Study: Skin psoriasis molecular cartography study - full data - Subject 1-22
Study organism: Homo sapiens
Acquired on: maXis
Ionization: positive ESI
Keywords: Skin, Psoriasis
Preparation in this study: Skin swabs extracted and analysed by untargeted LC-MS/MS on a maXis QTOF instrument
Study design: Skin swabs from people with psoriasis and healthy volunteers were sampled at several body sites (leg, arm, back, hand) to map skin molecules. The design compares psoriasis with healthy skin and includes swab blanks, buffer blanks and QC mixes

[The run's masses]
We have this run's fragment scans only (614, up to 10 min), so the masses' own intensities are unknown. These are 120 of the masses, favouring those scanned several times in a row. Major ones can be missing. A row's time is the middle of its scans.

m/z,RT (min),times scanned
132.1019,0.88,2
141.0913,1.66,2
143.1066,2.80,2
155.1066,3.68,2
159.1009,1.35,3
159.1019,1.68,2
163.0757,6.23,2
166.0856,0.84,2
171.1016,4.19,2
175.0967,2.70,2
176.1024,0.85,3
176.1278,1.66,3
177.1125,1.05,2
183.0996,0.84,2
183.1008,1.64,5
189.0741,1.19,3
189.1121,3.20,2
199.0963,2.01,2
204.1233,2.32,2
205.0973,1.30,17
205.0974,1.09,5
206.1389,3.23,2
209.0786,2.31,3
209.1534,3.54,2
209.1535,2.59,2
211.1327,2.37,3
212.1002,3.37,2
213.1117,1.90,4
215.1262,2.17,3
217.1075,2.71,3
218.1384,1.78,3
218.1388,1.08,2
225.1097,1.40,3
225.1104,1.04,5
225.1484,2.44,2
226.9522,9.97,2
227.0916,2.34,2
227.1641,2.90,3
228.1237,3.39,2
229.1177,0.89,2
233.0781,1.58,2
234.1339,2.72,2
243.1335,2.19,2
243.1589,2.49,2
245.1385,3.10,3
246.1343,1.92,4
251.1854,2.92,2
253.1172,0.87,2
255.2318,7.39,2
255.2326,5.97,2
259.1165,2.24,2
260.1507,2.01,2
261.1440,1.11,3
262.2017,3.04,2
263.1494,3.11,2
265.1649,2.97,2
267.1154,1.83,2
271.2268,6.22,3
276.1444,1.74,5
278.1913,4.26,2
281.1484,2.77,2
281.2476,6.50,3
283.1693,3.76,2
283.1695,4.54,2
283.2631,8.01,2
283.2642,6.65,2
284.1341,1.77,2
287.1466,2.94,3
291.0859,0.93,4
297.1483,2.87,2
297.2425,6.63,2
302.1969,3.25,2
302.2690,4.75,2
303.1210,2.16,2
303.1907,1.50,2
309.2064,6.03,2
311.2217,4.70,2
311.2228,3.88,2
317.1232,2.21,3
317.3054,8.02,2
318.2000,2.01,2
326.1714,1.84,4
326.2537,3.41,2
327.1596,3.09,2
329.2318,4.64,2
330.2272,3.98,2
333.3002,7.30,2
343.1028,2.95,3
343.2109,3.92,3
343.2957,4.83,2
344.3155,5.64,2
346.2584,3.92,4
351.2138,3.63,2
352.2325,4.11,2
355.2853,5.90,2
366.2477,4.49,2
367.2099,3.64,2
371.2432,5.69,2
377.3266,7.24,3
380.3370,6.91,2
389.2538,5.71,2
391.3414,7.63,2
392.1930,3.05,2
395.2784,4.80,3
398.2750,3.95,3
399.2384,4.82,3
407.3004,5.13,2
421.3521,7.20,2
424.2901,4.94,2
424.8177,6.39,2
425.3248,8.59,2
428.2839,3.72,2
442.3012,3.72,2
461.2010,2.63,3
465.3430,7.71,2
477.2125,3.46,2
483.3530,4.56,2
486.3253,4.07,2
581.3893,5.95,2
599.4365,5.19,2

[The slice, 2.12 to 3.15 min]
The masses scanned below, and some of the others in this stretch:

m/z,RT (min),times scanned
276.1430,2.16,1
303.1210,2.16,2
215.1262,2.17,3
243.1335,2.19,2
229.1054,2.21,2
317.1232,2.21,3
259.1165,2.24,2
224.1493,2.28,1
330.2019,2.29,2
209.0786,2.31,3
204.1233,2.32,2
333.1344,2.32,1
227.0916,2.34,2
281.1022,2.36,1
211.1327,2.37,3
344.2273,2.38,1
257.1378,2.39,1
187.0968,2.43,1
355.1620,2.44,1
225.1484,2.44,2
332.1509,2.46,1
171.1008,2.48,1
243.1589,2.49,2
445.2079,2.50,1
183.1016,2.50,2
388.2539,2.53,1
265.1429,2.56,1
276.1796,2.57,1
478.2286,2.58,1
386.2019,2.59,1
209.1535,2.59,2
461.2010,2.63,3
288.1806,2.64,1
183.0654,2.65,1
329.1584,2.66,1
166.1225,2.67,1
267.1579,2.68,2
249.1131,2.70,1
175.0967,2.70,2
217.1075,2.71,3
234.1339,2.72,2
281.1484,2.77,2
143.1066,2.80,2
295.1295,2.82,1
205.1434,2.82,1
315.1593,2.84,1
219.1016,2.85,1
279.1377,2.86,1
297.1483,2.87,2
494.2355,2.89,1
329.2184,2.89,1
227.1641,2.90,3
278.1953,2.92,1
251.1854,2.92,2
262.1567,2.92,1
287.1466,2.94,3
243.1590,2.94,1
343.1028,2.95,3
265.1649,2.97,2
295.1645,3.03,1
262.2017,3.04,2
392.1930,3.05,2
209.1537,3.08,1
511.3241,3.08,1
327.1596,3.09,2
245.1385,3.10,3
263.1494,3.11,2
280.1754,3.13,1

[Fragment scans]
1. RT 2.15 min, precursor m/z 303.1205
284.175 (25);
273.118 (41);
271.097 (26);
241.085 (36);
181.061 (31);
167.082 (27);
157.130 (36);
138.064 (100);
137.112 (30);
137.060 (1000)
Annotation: Tentative composition C15H20NaO5+.
Peak formulas, by exact mass: 137.060: C8H9O2+

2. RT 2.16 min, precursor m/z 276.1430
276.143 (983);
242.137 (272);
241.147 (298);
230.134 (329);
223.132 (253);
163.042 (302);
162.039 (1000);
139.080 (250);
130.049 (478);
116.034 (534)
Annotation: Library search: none. No formula scored well. Low-mass fragments fit 130.049 C5H8NO3+, 116.034 C4H6NO3+.

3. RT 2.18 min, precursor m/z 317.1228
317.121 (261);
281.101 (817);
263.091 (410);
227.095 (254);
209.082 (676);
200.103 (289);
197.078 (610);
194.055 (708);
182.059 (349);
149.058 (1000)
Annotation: Ion formula C14H21O8+; adduct and structure open. A better scan would help confirm this. Some main peaks are unassigned, so the spectrum may be mixed.

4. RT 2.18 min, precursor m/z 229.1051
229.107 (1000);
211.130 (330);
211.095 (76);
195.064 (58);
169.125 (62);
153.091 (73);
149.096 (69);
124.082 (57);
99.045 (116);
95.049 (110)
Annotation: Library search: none. No formula scored well. Losses from the precursor: H2O to 211.095.

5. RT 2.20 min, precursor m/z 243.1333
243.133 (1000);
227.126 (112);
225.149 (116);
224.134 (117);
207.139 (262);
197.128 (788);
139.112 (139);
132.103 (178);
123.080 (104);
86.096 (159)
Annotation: Likely formula C11H18N2O4 ([M+H]+, ion C11H19N2O4+). Likely class: Carboxylic acids and derivatives.
Peak formulas, by exact mass: 86.096: C5H12N+ | 123.080: C8H11O+ | 139.112: C9H15O+ | 197.128: C10H17N2O2+ | 243.133: precursor
Structure candidates for C11H18N2O4 [M+H]+, most likely first: Pyroglutamylleucine, CC(C)CC(NC(=O)C1CCC(=O)N1)C(=O)O 38% | PyroglutamylIsoleucine, CCC(C)C(NC(=O)C1CCC(=O)N1)C(=O)O 11% | 2-[(5-oxopyrrolidine-2-carbonyl)amino]hexanoic acid, CCCCC(NC(=O)C1CCC(=O)N1)C(=O)O 5% | something else 46%

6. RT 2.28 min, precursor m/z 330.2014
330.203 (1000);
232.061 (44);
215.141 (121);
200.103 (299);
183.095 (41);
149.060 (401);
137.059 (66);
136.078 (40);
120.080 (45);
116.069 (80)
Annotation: Tentative composition C18H29NNaO3+. A better scan would help confirm this.
Peak formulas, by exact mass: 120.080: C8H10N+ | 137.059: C8H9O2+ | 149.060: C9H9O2+ | 215.141: C13H20NaO+ | 330.203: precursor

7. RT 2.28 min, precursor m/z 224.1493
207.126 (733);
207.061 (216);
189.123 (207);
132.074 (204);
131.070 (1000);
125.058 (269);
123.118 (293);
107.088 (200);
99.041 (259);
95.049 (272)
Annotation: Tentative composition C9H22NO5+. A better scan would help confirm this.

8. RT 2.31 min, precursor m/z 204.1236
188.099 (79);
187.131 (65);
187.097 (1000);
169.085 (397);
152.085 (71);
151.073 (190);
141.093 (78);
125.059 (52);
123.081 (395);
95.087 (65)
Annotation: Likely formula C9H14O4 ([M+NH4]+, ion C9H18NO4+). A better scan would help confirm this.
Peak formulas, by exact mass: 123.081: C8H11O+ | 125.059: C7H9O2+ | 169.085: C9H13O3+ | 187.097: C9H15O4+
Structure candidates for C9H14O4 [M+NH4]+, most likely first: 5-(2-Methylpropyl)tetrahydro-2-oxo-3-furancarboxylic acid, CC(C)CC1CC(C(=O)O)C(=O)O1 11% | 5-Butyltetrahydro-2-oxo-3-furancarboxylic acid, CCCCC1CC(C(=O)O)C(=O)O1 4% | 3-(Carboxymethyl)-2,2-dimethylcyclobutanecarboxylic acid, CC1(C)C(CC(=O)O)CC1C(=O)O 3% | 4-butyl-5-oxooxolane-2-carboxylic acid, CCCCC1CC(C(=O)O)OC1=O 3% | something else 79%

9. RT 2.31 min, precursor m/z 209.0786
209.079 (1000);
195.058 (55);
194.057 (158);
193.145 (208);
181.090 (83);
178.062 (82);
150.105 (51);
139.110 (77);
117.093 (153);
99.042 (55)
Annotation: Elutes with scan 8, and together they fit one molecule, C9H14O4, as [M+NH4]+ there and [M+Na]+ here. So this ion is probably C9H14NaO4+.

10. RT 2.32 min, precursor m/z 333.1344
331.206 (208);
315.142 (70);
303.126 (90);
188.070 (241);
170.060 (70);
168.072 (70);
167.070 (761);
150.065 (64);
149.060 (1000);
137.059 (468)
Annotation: Ion formula C18H21O6+; adduct and structure open. A better scan would help confirm this.
Peak formulas, by exact mass: 137.059: C8H9O2+ | 149.060: C9H9O2+ | 167.070: C9H11O3+

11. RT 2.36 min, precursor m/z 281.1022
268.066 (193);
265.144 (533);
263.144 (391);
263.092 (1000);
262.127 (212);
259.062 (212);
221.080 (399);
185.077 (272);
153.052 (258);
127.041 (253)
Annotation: Tentative composition C14H17O6+.

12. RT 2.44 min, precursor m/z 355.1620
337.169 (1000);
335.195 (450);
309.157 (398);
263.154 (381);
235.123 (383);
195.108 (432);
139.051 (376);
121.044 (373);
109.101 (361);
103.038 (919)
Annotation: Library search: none. No formula scored well. Losses from the precursor: CH2O2 to 309.157. Low-mass fragments fit 109.101 C8H13+, 103.038 C4H7O3+.

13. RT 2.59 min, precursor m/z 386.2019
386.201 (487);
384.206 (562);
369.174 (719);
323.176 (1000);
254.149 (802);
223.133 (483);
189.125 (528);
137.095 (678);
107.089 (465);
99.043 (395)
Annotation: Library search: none. No formula scored well. Losses from the precursor: NH3 to 369.174.

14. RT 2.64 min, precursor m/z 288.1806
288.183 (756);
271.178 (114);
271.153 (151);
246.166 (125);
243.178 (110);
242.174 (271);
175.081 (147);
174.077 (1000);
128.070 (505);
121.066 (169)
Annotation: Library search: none. Formula candidates: C14H26NO5+, score 0.86. Top candidate: [M+H]+ of C14H25NO5. Under C14H26NO5+: fragments: 271.153 C14H23O5+, 242.174 C13H24NO3+, 174.077 C7H12NO4+, 128.070 C6H10NO2+. Losses from the precursor: NH3 to 271.153, CH2O2 to 242.174.

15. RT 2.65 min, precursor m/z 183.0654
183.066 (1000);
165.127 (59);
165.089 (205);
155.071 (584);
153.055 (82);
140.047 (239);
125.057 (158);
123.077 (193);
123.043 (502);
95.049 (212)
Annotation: Likely formula C9H10O4 ([M+H]+, ion C9H11O4+). A better scan would help confirm this.
Peak formulas, by exact mass: 95.049: C6H7O+ | 123.043: C7H7O2+ | 140.047: C7H8O3+• | 153.055: C8H9O3+ | 155.071: C8H11O3+ | 183.066: precursor
Structure candidates for C9H10O4 [M+H]+, most likely first: Syringaldehyde, COc1cc(C=O)cc(OC)c1O 26% | 5-hydroxy-2,4-dimethoxybenzaldehyde, COc1cc(OC)c(C=O)cc1O 3% | 4-hydroxy-2,5-dimethoxybenzaldehyde, COc1cc(C=O)c(OC)cc1O 3% | something else 68%

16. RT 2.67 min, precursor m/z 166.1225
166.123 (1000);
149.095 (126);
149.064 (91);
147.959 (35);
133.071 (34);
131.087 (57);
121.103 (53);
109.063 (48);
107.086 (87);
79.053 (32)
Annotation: Ion formula C10H16NO+; adduct and structure open.

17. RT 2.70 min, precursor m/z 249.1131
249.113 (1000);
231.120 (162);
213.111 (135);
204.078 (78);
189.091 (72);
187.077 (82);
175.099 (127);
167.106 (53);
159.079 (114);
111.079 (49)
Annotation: Tentative composition C14H17O4+. A better scan would help confirm this.

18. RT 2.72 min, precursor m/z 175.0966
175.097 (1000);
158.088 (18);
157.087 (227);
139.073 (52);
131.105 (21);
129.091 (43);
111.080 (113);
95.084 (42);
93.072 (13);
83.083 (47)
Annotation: Likely formula C8H14O4 ([M+H]+, ion C8H15O4+). A better scan would help confirm this.
Peak formulas, by exact mass: 111.080: C7H11O+ | 129.091: C7H13O2+ | 157.087: C8H13O3+ | 175.097: precursor
Structure candidates for C8H14O4 [M+H]+, most likely first: Suberic acid, O=C(O)CCCCCCC(=O)O 17% | something else 83%

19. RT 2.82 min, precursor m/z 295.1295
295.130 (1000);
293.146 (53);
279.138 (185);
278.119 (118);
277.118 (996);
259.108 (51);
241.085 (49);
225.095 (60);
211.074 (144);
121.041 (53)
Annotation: Tentative composition C14H19N2O5+.
Peak formulas, by exact mass: 259.108: C14H15N2O3+ | 277.118: C14H17N2O4+ | 295.130: precursor

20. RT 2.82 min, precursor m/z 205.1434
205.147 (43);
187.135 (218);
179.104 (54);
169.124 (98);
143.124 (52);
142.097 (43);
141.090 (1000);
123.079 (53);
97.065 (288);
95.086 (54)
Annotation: Likely formula C10H20O4 ([M+H]+, ion C10H21O4+). A better scan would help confirm this.
Peak formulas, by exact mass: 95.086: C7H11+ | 97.065: C6H9O+ | 141.090: C8H13O2+

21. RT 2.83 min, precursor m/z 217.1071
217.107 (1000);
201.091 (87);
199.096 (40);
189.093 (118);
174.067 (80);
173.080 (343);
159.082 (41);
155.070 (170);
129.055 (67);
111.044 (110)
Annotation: Tentative composition C10H17O5+.
Peak formulas, by exact mass: 111.044: C6H7O2+ | 129.055: C6H9O3+ | 155.070: C8H11O3+ | 173.080: C8H13O4+ | 199.096: C10H15O4+ | 217.107: precursor
Structure candidates, most likely first: Lactone G (AA-DEG), O=C1CCCCC(=O)OCCOCCO1 as [M+H]+ 7% | 6-[2-(2-hydroxyethoxy)ethoxy]-6-oxohexanoic acid, O=C(O)CCCCC(=O)OCCOCCO as [M+H-H2O]+ 5% | something else 88%

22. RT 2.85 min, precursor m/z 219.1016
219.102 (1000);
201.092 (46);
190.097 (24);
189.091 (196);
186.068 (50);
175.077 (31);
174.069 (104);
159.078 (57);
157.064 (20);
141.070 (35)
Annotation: Likely formula C13H14O3 ([M+H]+, ion C13H15O3+).
Peak formulas, by exact mass: 141.070: C11H9+ | 157.064: C11H9O+ | 174.069: C11H10O2+• | 175.077: C11H11O2+ | 186.068: C12H10O2+• | 189.091: C12H13O2+ | 201.092: C13H13O2+ | 219.102: precursor

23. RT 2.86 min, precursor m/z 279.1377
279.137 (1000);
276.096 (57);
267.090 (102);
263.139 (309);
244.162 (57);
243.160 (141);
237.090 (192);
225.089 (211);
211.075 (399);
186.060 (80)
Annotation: Tentative composition C19H19O2+.

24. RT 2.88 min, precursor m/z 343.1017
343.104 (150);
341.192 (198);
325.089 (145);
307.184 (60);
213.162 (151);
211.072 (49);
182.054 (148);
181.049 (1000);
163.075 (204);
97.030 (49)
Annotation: Tentative composition C15H19O9+. A better scan would help confirm this.
Peak formulas, by exact mass: 163.075: C10H11O2+ | 181.049: C9H9O4+ | 325.089: C15H17O8+ | 343.104: precursor

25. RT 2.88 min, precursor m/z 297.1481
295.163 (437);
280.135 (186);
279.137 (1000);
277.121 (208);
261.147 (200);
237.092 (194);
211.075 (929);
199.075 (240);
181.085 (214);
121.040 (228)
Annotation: Ion formula C19H21O3+; adduct and structure open.

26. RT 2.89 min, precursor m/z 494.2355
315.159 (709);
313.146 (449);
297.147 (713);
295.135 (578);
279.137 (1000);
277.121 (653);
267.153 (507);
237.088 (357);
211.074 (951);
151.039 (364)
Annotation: Tentative composition C25H36NO9+.

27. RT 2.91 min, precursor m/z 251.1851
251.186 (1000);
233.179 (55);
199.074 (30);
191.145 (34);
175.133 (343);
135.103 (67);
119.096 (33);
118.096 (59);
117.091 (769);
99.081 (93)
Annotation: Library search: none. Formula candidates: C12H27O5+, score 0.56. Top candidate: [M+H]+ of C12H26O5. Under C12H27O5+: fragment formulas: 175.133 C9H19O3+, 135.103 C6H15O3+, 117.091 C6H13O2+, 99.081 C6H11O+.

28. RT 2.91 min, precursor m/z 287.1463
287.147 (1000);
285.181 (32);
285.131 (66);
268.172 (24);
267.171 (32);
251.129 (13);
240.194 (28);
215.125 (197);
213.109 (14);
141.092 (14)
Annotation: Tentative composition C12H24NaO6+.
Peak formulas, by exact mass: 141.092: C8H13O2+ | 213.109: C9H18NaO4+ | 215.125: C9H20NaO4+ | 287.147: precursor

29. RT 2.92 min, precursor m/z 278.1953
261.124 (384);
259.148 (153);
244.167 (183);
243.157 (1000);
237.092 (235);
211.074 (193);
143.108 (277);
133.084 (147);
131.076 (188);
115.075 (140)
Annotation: Tentative composition C13H28NO5+. A better scan would help confirm this. Some main peaks are unassigned, so the spectrum may be mixed.

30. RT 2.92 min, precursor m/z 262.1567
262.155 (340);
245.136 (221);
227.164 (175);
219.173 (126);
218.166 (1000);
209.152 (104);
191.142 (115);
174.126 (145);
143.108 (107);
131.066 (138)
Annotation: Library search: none. No formula scored well. Losses from the precursor: CO2 to 218.166. Low-mass fragments fit 143.108 C8H15O2+.

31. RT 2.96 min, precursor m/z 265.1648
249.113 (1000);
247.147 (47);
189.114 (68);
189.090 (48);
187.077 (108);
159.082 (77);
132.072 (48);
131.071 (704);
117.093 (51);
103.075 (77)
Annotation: Tentative composition C12H25O6+. The call may need more than this one scan. Some main peaks are unassigned, so the spectrum may be mixed.

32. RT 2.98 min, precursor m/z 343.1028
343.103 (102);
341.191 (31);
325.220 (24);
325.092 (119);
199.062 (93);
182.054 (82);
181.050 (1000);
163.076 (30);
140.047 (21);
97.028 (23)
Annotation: Ion formula C15H19O9+; adduct and structure open. Likely class: Tannins.
Peak formulas, by exact mass: 181.050: C9H9O4+ | 325.092: C15H17O8+ | 343.103: precursor

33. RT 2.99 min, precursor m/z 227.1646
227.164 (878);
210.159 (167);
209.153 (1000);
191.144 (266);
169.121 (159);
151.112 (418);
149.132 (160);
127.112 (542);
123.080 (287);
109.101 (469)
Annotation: Ion formula C13H23O3+; adduct and structure open.
Peak formulas, by exact mass: 109.101: C8H13+ | 123.080: C8H11O+ | 127.112: C8H15O+ | 149.132: C11H17+ | 151.112: C10H15O+ | 169.121: C10H17O2+ | 191.144: C13H19O+ | 209.153: C13H21O2+ | 227.164: precursor

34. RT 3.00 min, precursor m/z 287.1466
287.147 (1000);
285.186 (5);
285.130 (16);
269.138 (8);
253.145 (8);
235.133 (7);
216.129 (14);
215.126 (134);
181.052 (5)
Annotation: Likely formula C12H24O6 ([M+Na]+, ion C12H24NaO6+). Likely class: Carboxylic acids and derivatives.
Peak formulas, by exact mass: 215.126: C9H20NaO4+ | 269.138: C12H22NaO5+ | 287.147: precursor
Structure candidates for C12H24O6 [M+Na]+, most likely first: 3-[2-[2-(2-propoxyethoxy)ethoxy]ethoxy]propanoic acid, CCCOCCOCCOCCOCCC(=O)O 26% | CC(O)COC(C)COC(C)COC(C)C(=O)O (in silico) 5% | something else 69%

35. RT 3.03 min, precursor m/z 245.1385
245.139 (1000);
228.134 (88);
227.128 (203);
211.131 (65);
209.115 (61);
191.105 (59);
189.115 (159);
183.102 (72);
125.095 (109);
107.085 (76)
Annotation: Ion formula C12H21O5+; adduct and structure open.
Peak formulas, by exact mass: 107.085: C8H11+ | 125.095: C8H13O+ | 183.102: C10H15O3+ | 191.105: C12H15O2+ | 227.128: C12H19O4+ | 245.139: precursor

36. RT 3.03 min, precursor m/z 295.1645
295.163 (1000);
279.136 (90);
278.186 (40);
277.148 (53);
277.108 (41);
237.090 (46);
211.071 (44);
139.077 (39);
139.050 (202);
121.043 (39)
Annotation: Likely formula C15H22N2O4 ([M+H]+, ion C15H23N2O4+). A better scan would help confirm this.
Peak formulas, by exact mass: 139.050: C6H7N2O2+ | 139.077: C8H11O2+ | 211.071: C9H11N2O4+ | 279.136: C14H19N2O4+ | 295.163: precursor

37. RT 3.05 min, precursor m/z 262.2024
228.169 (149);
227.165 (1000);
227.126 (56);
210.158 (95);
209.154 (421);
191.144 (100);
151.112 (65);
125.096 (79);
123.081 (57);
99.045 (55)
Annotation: Likely formula C13H24O4 ([M+NH4]+, ion C13H28NO4+).
Peak formulas, by exact mass: 99.045: C5H7O2+ | 123.081: C8H11O+ | 125.096: C8H13O+ | 151.112: C10H15O+ | 191.144: C13H19O+ | 209.154: C13H21O2+ | 227.165: C13H23O3+

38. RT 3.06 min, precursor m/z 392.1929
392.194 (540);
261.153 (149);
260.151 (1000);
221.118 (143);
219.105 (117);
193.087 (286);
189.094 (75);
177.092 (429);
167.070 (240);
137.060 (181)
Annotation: Likely magnesium adduct ion: MgC16H33N2O5Cl+.

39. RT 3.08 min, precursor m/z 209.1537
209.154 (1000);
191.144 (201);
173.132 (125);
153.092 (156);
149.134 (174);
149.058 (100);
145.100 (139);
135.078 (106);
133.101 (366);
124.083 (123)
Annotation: Ion formula C13H21O2+; adduct and structure open.

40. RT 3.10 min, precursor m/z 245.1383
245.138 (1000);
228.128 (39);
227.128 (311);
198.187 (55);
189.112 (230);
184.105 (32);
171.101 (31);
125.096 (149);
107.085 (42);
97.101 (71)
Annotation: Ion formula C12H21O5+; adduct and structure open.
Peak formulas, by exact mass: 97.101: C7H13+ | 107.085: C8H11+ | 125.096: C8H13O+ | 171.101: C9H15O3+ | 189.112: C9H17O4+ | 227.128: C12H19O4+ | 245.138: precursor

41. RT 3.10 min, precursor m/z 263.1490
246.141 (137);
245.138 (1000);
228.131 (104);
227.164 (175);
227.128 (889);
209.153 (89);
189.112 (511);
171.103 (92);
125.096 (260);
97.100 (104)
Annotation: A weak lead: MG 9:1;O2, C12H22O6, [M+H]+.
Peak formulas, by exact mass: 97.100: C7H13+ | 125.096: C8H13O+ | 189.112: C9H17O4+ | 227.128: C12H19O4+ | 245.138: C12H21O5+

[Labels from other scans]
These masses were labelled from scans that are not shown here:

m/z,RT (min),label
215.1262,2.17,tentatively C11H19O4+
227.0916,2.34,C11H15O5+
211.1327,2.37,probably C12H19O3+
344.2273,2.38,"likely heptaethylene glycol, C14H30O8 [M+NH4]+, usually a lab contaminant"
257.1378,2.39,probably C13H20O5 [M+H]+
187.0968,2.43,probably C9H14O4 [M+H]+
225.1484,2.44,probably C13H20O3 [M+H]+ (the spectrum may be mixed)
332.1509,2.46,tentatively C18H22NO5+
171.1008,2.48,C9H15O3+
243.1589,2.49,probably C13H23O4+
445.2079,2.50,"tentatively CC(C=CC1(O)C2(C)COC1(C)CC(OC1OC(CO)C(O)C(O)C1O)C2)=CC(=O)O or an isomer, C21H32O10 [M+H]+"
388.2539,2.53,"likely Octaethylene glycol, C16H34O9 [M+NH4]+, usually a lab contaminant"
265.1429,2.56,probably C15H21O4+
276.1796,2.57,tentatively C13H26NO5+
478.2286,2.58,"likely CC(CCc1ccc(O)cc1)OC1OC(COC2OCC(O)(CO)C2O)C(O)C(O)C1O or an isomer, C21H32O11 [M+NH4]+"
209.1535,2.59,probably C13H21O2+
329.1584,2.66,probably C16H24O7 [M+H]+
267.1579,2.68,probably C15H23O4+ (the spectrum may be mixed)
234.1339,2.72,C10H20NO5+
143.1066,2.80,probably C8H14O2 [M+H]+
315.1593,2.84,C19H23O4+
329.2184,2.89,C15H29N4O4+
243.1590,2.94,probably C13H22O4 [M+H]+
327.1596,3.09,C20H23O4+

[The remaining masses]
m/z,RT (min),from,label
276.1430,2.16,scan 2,unknown
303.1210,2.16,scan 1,tentatively C15H20NaO5+
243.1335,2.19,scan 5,probably C11H18N2O4 [M+H]+
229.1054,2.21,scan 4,unknown
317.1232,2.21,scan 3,probably C14H21O8+ (the spectrum may be mixed)
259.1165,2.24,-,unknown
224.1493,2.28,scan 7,tentatively C9H22NO5+
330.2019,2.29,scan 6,tentatively C18H29NNaO3+
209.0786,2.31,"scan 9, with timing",probably [M+Na]+ of the molecule that gives 204.1233 (C9H14O4)
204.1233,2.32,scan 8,probably C9H14O4 [M+NH4]+
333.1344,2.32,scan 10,probably C18H21O6+
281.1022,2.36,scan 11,tentatively C14H17O6+
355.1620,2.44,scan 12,unknown
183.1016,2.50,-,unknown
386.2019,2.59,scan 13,unknown
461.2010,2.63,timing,probably [M+H]+ of the molecule that gives 478.2286 (C21H32O11)
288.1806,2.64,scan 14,unknown
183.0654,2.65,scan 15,probably C9H10O4 [M+H]+
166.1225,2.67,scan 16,probably C10H16NO+
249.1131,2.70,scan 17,tentatively C14H17O4+
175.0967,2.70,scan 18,probably C8H14O4 [M+H]+
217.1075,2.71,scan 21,tentatively C10H17O5+
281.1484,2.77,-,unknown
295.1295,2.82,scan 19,tentatively C14H19N2O5+
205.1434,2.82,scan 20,probably C10H20O4 [M+H]+
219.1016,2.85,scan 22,probably C13H14O3 [M+H]+
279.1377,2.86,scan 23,tentatively C19H19O2+
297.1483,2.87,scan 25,probably C19H21O3+
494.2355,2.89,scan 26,tentatively C25H36NO9+
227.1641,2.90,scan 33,C13H23O3+
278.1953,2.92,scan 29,tentatively C13H28NO5+ (the spectrum may be mixed)
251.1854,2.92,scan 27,unknown
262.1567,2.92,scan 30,unknown
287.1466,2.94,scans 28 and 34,probably C12H24O6 [M+Na]+
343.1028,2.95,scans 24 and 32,tentatively C15H19O9+
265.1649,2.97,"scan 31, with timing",probably [M+H]+ of the molecule that gives 287.1466 (C12H24O6)
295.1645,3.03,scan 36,probably C15H22N2O4 [M+H]+
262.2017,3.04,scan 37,probably C13H24O4 [M+NH4]+
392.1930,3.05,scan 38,probably a magnesium adduct ion
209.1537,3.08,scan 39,probably C13H21O2+
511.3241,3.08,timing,probably [2M+Na]+ of the molecule that gives 262.2017 (C13H24O4)
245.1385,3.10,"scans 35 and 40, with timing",probably [M+H-H2O]+ of the molecule that gives 263.1494 (tentatively MG 9:1;O2)
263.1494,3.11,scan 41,"tentatively MG 9:1;O2, C12H22O6 [M+H]+"
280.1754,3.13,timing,probably [M+NH4]+ of the molecule that gives 263.1494 (tentatively MG 9:1;O2)

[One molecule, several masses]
- At 2.32 min, 2 masses probably come from one molecule, C9H14O4: 204.1233 [M+NH4]+ and 209.0786 [M+Na]+.
- At 2.58 min, 2 masses probably come from one molecule, likely CC(CCc1ccc(O)cc1)OC1OC(COC2OCC(O)(CO)C2O)C(O)C(O)C1O or an isomer (C21H32O11): 478.2286 [M+NH4]+ and 461.2010 [M+H]+.
- At 2.94 min, 2 masses probably come from one molecule, C12H24O6: 287.1466 [M+Na]+ and 265.1649 [M+H]+.
- At 3.04 min, 2 masses probably come from one molecule, C13H24O4: 262.2017 [M+NH4]+ and 511.3241 [2M+Na]+.
- At 3.11 min, 3 masses probably come from one molecule, tentatively MG 9:1;O2 (C12H22O6): 263.1494 [M+H]+, 280.1754 [M+NH4]+ and 245.1385 [M+H-H2O]+.